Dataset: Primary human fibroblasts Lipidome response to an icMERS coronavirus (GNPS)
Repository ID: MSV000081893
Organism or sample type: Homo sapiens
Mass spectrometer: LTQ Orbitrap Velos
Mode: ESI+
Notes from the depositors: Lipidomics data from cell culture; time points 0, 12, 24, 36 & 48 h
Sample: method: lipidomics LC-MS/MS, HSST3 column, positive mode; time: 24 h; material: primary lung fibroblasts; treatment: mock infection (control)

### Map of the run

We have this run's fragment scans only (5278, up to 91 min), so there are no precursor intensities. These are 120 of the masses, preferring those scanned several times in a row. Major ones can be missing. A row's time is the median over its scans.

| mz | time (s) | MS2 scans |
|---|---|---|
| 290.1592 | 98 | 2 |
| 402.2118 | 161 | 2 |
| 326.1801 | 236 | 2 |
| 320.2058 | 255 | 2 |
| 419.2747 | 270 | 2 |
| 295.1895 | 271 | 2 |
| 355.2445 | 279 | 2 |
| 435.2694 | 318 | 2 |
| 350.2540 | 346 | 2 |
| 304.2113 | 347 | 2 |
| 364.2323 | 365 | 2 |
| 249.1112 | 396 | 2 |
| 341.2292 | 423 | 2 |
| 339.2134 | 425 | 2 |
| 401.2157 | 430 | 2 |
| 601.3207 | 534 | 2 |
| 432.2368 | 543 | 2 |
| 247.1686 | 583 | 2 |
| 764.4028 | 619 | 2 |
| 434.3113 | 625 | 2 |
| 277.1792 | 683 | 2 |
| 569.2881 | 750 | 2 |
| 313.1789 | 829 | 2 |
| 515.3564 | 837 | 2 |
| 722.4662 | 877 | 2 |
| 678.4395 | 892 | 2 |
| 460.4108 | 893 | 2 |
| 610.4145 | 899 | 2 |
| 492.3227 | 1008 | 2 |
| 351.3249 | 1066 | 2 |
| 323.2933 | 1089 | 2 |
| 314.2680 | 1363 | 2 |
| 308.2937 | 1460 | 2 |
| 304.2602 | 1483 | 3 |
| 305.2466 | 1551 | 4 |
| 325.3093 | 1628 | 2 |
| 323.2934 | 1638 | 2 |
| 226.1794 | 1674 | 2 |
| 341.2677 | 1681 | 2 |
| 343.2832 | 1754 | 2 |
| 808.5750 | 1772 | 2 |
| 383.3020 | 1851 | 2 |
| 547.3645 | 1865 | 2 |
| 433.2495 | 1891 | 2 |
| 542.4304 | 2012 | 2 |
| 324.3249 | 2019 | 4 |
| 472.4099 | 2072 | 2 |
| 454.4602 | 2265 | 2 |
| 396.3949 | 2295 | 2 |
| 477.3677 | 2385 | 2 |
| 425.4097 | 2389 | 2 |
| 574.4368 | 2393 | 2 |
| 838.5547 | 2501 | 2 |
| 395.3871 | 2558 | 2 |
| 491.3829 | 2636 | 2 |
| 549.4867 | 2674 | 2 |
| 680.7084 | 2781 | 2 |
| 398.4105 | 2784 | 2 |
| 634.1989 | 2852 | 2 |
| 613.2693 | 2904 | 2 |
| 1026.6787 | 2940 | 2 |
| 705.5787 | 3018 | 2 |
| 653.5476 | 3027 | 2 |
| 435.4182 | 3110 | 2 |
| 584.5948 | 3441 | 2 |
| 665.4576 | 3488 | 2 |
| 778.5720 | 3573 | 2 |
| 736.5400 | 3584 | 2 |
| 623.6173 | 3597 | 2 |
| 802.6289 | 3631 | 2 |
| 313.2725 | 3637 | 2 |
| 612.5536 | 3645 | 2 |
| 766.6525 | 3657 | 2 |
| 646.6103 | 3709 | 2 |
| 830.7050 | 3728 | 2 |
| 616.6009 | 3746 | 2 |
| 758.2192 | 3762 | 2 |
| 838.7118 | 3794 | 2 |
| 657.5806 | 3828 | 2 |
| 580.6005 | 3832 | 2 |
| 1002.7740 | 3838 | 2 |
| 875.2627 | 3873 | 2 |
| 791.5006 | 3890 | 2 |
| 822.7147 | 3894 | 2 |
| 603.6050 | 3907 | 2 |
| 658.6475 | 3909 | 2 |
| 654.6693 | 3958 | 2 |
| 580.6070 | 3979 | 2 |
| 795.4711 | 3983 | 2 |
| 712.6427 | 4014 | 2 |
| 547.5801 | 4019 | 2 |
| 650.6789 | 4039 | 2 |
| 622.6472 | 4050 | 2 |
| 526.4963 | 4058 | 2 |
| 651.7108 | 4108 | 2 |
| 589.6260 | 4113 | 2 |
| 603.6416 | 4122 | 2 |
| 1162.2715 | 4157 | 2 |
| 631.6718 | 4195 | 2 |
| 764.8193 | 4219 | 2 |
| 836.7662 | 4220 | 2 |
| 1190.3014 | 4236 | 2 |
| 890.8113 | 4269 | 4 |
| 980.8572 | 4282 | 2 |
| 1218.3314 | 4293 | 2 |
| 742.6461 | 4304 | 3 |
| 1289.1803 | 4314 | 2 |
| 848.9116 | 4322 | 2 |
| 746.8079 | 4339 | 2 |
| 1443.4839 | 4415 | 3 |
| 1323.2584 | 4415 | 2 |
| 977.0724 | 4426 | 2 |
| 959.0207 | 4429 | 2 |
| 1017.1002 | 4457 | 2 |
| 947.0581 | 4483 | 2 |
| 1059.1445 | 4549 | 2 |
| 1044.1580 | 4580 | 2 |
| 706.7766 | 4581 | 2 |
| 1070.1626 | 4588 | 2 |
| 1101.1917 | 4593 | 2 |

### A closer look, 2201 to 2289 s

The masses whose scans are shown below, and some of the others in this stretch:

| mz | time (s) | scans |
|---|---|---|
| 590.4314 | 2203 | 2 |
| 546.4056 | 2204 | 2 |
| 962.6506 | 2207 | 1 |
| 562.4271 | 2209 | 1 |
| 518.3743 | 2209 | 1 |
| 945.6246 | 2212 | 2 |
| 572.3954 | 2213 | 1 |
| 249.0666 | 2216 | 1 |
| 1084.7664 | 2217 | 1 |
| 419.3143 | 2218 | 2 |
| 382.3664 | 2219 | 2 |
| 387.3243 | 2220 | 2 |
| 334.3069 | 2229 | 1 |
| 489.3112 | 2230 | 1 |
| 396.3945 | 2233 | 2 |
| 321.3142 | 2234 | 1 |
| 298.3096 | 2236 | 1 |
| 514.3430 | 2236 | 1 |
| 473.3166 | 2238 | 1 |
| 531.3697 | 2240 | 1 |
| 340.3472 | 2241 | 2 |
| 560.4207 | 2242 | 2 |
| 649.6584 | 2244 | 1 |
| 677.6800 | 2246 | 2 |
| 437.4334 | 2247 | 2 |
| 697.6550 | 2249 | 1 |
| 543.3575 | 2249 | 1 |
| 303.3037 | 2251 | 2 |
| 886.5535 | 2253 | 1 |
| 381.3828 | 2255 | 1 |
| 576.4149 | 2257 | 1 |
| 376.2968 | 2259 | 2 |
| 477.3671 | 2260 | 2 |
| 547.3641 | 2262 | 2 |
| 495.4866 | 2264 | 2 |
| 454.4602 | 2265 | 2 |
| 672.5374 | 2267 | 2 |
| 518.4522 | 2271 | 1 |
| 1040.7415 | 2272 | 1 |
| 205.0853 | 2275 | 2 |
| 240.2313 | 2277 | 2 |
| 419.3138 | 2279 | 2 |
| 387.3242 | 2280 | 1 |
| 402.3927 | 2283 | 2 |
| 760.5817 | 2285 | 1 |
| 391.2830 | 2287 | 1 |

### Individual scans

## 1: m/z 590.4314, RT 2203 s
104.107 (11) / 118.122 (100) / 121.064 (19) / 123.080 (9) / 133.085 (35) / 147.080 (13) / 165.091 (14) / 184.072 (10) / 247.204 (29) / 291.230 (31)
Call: By mass alone: 123.080 C8H11O+, 118.122 C6H16NO+, 104.107 C5H14NO+. Candidate ion formulas, none certain: C35H61NO4P+, score 0.16. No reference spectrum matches.

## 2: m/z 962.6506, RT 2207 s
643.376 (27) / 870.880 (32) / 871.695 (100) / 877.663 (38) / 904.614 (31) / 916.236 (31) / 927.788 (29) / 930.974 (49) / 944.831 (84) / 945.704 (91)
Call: Best ion formula, uncertain: C58H94NO6P2+. This ion alone may not settle the call.

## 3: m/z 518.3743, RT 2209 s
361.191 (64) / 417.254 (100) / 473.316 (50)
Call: Neutral losses: C2H7N to 473.316. Candidate ion formulas, none certain: C31H53NO3P+, score 0.19. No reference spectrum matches.

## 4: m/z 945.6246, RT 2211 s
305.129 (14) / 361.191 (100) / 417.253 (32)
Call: Best ion formula, uncertain: C58H91O6P2+. Class: Benzene and substituted derivatives.
Chance of each structure for C29H45O3P [2M+H]+: bis(2,4-ditert-butylphenyl) methyl phosphite, COP(Oc1ccc(C(C)(C)C)cc1C(C)(C)C)Oc1ccc(C(C)(C)C)cc1C(C)(C)C (0.29); CC(C)(C)c1ccc(OP(C)(=O)Oc2ccc(C(C)(C)C)cc2C(C)(C)C)c(C(C)(C)C)c1 (0.11); other (0.60)
Annotated peaks: m/z 305.129 C17H22O3P+

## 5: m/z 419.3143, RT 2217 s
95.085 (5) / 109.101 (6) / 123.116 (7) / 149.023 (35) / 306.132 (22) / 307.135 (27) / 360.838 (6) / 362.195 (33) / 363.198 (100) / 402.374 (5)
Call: Likely formula C26H42O4 ([M+H]+, ion C26H43O4+). Some main peaks are unassigned, so the spectrum may be mixed.

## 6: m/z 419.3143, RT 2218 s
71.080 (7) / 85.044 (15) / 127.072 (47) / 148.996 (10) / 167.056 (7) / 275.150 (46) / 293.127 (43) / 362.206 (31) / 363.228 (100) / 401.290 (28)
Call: Best ion formula, uncertain: C26H43O4+. A better scan would help confirm this. Some main peaks are unassigned, so the spectrum may be mixed.

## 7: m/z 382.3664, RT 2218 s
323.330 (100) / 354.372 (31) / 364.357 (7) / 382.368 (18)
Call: Likely formula C24H47NO2 ([M+H]+, ion C24H48NO2+).
Annotated peaks: m/z 382.368 C24H48NO2+ (precursor); m/z 364.357 C24H46NO+; m/z 354.372 C23H48NO+; m/z 323.330 C22H43O+

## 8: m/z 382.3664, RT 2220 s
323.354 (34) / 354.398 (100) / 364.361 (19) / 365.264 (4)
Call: Best ion formula, uncertain: C24H48NO2+. Some main peaks are unassigned, so the spectrum may be mixed.

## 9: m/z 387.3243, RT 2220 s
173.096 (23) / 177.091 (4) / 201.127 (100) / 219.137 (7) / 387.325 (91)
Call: Best ion formula, uncertain: C24H44NaO2+. This ion alone may not settle the call.

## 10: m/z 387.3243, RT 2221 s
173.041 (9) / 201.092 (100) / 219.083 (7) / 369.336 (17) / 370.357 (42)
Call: Best ion formula, uncertain: C24H44NaO2+. This ion alone may not settle the call.

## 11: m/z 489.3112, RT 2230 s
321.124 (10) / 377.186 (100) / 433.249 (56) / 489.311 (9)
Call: Likely formula C29H45O4P ([M+H]+, ion C29H46O4P+).
Chance of each structure for C29H45O4P [M+H]+: bis(2,4-ditert-butylphenyl) methyl phosphate, COP(=O)(Oc1ccc(C(C)(C)C)cc1C(C)(C)C)Oc1ccc(C(C)(C)C)cc1C(C)(C)C (0.24); other (0.76)
Annotated peaks: m/z 489.311 C29H46O4P+ (precursor); m/z 433.249 C25H38O4P+; m/z 377.186 C21H30O4P+; m/z 321.124 C17H22O4P+

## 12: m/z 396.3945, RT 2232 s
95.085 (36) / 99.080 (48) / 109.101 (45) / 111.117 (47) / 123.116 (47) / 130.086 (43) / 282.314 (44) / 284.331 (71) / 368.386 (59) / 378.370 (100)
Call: By mass alone: 123.116 C9H15+, 111.117 C8H15+, 109.101 C8H13+, 95.085 C7H11+. No formula scored well. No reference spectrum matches.

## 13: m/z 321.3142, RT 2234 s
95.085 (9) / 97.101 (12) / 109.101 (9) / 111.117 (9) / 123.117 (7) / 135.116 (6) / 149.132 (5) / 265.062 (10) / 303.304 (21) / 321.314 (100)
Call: Ion formula C22H41O+; adduct and structure open. Class: Fatty Acyls.
Annotated peaks: m/z 321.314 C22H41O+ (precursor); m/z 303.304 C22H39+; m/z 149.132 C11H17+; m/z 135.116 C10H15+; m/z 123.117 C9H15+; m/z 111.117 C8H15+; m/z 109.101 C8H13+; m/z 97.101 C7H13+; m/z 95.085 C7H11+

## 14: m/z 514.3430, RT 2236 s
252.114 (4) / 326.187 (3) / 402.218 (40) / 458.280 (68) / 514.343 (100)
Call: Best ion formula, uncertain: C31H49NO3P+. This ion alone may not settle the call.
Annotated peaks: m/z 514.343 C31H49NO3P+ (precursor); m/z 458.280 C27H41NO3P+; m/z 402.218 C23H33NO3P+; m/z 326.187 C17H29NO3P+

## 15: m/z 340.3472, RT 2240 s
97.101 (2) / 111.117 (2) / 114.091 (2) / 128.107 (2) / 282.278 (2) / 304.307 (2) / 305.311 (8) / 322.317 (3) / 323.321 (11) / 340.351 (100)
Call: Best ion formula, uncertain: C22H44NO+. What was isolated is the M+2 isotope of that ion.

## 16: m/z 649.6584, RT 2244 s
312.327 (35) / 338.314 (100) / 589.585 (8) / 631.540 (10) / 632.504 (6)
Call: Best ion formula, uncertain: C42H85N2O2+. Some main peaks are unassigned, so the spectrum may be mixed.

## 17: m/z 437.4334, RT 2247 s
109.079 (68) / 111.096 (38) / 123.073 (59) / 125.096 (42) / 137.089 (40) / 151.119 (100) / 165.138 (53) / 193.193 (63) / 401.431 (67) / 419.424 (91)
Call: Best ion formula, uncertain: C29H57O2+. Some main peaks are unassigned, so the spectrum may be mixed.

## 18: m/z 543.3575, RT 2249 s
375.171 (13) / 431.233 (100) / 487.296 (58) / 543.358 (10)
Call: Likely formula C33H51O4P ([M+H]+, ion C33H52O4P+).
Annotated peaks: m/z 543.358 C33H52O4P+ (precursor); m/z 487.296 C29H44O4P+; m/z 431.233 C25H36O4P+; m/z 375.171 C21H28O4P+

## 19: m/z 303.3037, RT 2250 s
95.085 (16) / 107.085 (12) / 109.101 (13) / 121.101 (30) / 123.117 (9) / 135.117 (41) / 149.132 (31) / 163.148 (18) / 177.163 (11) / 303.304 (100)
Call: Ion formula C22H39+; adduct and structure open.
Chance of each structure for C22H38 [M+H]+: CCC=CCC=CCC=CCC=CCCCCCCCCC (in silico) (0.11); other (0.89)
Annotated peaks: m/z 303.304 C22H39+ (precursor); m/z 177.163 C13H21+; m/z 163.148 C12H19+; m/z 149.132 C11H17+; m/z 135.117 C10H15+; m/z 123.117 C9H15+; m/z 121.101 C9H13+; m/z 109.101 C8H13+; m/z 107.085 C8H11+; m/z 95.085 C7H11+

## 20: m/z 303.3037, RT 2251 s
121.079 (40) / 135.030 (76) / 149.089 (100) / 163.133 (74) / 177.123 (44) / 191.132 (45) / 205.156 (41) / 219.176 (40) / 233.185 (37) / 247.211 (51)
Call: Ion formula C22H39+; adduct and structure open. A better scan would help confirm this. Some main peaks are unassigned, so the spectrum may be mixed.

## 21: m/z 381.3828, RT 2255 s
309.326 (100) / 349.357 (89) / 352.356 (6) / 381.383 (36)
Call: Best formula C24H48N2O as [M+H]+; not identified further.
Annotated peaks: m/z 381.383 C24H49N2O+ (precursor); m/z 352.356 C23H46NO+; m/z 349.357 C23H45N2+; m/z 309.326 C20H41N2+

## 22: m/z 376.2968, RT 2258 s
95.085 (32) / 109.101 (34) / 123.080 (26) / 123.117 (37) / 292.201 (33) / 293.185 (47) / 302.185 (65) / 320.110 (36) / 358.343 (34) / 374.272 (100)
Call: By mass alone: 123.117 C9H15+, 123.080 C8H11O+, 109.101 C8H13+, 95.085 C7H11+. No formula scored well. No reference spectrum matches.

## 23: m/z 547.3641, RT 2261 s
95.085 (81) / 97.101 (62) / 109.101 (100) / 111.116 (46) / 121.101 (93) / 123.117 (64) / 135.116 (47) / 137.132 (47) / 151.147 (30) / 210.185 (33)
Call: By mass alone: 137.132 C10H17+, 135.116 C10H15+, 123.117 C9H15+, 121.101 C9H13+, 111.116 C8H15+, 109.101 C8H13+, 97.101 C7H13+, 95.085 C7H11+. No formula scored well. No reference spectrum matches.

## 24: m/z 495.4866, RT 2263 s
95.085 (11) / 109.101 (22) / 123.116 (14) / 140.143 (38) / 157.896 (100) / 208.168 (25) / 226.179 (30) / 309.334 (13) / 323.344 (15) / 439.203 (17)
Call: Likely formula C31H62N2O2 ([M+H]+, ion C31H63N2O2+). A better scan would help confirm this.
Annotated peaks: m/z 226.179 C13H24NO2+; m/z 208.168 C13H22NO+; m/z 140.143 C9H18N+; m/z 123.116 C9H15+; m/z 109.101 C8H13+; m/z 95.085 C7H11+

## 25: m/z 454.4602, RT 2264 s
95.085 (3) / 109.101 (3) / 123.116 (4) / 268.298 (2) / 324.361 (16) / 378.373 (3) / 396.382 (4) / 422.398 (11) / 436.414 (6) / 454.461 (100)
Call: Best ion formula, uncertain: C29H60NO2+.
Annotated peaks: m/z 454.461 C29H60NO2+ (precursor); m/z 396.382 C25H50NO2+; m/z 324.361 C22H46N+; m/z 268.298 C18H38N+; m/z 123.116 C9H15+; m/z 109.101 C8H13+; m/z 95.085 C7H11+

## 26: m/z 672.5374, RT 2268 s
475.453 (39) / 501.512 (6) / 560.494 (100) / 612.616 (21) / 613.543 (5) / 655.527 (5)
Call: Reads as inorganic or metal-containing ion. A better scan would help confirm this.

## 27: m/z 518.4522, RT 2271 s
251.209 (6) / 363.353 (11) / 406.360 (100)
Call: Candidate ion formulas, none certain: C33H60NO3+, score 0.11. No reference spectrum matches.

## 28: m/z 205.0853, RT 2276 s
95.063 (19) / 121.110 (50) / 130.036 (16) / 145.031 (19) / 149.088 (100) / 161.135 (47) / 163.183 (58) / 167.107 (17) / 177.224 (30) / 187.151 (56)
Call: Ion formula C12H13O3+; adduct and structure open. A better scan would help confirm this. Some main peaks are unassigned, so the spectrum may be mixed.

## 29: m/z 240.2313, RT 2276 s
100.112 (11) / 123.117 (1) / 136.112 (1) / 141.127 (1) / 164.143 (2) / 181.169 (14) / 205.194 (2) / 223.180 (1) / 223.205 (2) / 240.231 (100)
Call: Best ion formula, uncertain: C15H30NO+.

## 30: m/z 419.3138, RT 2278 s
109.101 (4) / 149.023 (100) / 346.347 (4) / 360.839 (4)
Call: Likely formula C26H42O4 ([M+H]+, ion C26H43O4+). Class: Benzene and substituted derivatives.
Chance of each structure for C26H42O4 [M+H]+: Diisononyl phthalate, CC(C)CCCCCCOC(=O)c1ccccc1C(=O)OCCCCCCC(C)C (0.19); Dinonyl phthalate, CCCCCCCCCOC(=O)c1ccccc1C(=O)OCCCCCCCCC (0.06); Octyl decyl phthalate, CCCCCCCCCCOC(=O)c1ccccc1C(=O)OCCCCCCCC (0.06); bis(2-ethylheptyl) benzene-1,2-dicarboxylate, CCCCCC(CC)COC(=O)c1ccccc1C(=O)OCC(CC)CCCCC (0.04); other (0.65)
Annotated peaks: m/z 149.023 C8H5O3+; m/z 109.101 C8H13+

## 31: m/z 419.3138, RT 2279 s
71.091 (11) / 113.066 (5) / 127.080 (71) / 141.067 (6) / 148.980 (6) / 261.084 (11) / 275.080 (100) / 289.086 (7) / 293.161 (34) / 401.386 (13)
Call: Ion formula C26H43O4+; adduct and structure open. A better scan would help confirm this. Some main peaks are unassigned, so the spectrum may be mixed.

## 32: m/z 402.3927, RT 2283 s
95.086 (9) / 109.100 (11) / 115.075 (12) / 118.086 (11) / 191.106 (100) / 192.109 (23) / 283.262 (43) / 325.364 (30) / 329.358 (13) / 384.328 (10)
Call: By mass alone: 118.086 C5H12NO2+, 109.100 C8H13+, 95.086 C7H11+. Candidate ion formulas, none certain: C24H52NO3+, score 0.22. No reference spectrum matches.

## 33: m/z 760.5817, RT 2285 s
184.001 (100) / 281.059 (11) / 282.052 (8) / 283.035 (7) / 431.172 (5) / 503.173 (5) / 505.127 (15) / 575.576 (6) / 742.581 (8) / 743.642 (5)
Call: Ion formula C42H83NO8P+; adduct and structure open. A better scan would help confirm this.

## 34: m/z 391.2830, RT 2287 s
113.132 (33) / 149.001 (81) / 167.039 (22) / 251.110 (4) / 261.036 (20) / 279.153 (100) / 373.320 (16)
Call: Likely formula C24H38O4 ([M+H]+, ion C24H39O4+). Some main peaks are unassigned, so the spectrum may be mixed.

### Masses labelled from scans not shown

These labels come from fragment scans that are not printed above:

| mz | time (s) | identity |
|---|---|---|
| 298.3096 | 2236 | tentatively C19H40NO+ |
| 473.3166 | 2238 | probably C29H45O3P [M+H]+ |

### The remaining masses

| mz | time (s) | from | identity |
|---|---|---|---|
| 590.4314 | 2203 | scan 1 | unassigned |
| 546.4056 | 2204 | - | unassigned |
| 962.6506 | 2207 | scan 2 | tentatively C58H94NO6P2+ |
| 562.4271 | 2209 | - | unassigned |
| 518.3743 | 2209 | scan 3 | unassigned |
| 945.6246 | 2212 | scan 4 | tentatively C58H91O6P2+ |
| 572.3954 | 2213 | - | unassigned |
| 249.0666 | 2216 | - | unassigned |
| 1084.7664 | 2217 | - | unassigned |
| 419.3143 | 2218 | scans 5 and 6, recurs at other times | probably C26H42O4 [M+H]+ (the spectrum may be mixed) (perhaps background, or a peak's tail) |
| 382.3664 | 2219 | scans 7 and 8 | probably C24H47NO2 [M+H]+ |
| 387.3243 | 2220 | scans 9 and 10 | tentatively C24H44NaO2+ |
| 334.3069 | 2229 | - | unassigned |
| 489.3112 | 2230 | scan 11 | probably C29H45O4P [M+H]+ |
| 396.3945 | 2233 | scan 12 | unassigned |
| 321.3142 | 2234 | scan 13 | C22H41O+ |
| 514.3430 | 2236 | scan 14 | tentatively C31H49NO3P+ |
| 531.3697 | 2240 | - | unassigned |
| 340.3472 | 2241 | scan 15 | perhaps an isotope peak of C22H44NO+ |
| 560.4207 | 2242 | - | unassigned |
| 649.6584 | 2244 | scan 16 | tentatively C42H85N2O2+ (the spectrum may be mixed) |
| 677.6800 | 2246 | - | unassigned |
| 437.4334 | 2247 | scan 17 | tentatively C29H57O2+ (the spectrum may be mixed) |
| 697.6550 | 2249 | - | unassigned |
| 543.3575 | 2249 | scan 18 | probably C33H51O4P [M+H]+ |
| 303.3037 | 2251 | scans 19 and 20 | C22H39+ |
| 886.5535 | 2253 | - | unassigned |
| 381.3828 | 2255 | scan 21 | probably C24H48N2O [M+H]+ |
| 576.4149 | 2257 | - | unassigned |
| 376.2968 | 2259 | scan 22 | unassigned |
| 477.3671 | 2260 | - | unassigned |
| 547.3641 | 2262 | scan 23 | unassigned |
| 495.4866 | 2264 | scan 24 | probably C31H62N2O2 [M+H]+ |
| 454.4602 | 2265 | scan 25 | tentatively C29H60NO2+ |
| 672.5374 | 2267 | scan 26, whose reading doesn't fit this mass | unassigned |
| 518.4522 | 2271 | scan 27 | unassigned |
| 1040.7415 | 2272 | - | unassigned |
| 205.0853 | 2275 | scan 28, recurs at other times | probably C12H13O3+ (the spectrum may be mixed) (perhaps background, or a peak's tail) |
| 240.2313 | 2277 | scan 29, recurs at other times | tentatively C15H30NO+ (perhaps background, or a peak's tail) |
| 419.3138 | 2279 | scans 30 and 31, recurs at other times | probably C26H42O4 [M+H]+ (perhaps background, or a peak's tail) |
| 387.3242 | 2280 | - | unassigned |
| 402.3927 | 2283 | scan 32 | unassigned |
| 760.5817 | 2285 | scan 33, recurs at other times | probably C42H83NO8P+ (perhaps background, or a peak's tail) |
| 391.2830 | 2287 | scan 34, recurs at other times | probably C24H38O4 [M+H]+ (the spectrum may be mixed) (perhaps background, or a peak's tail) |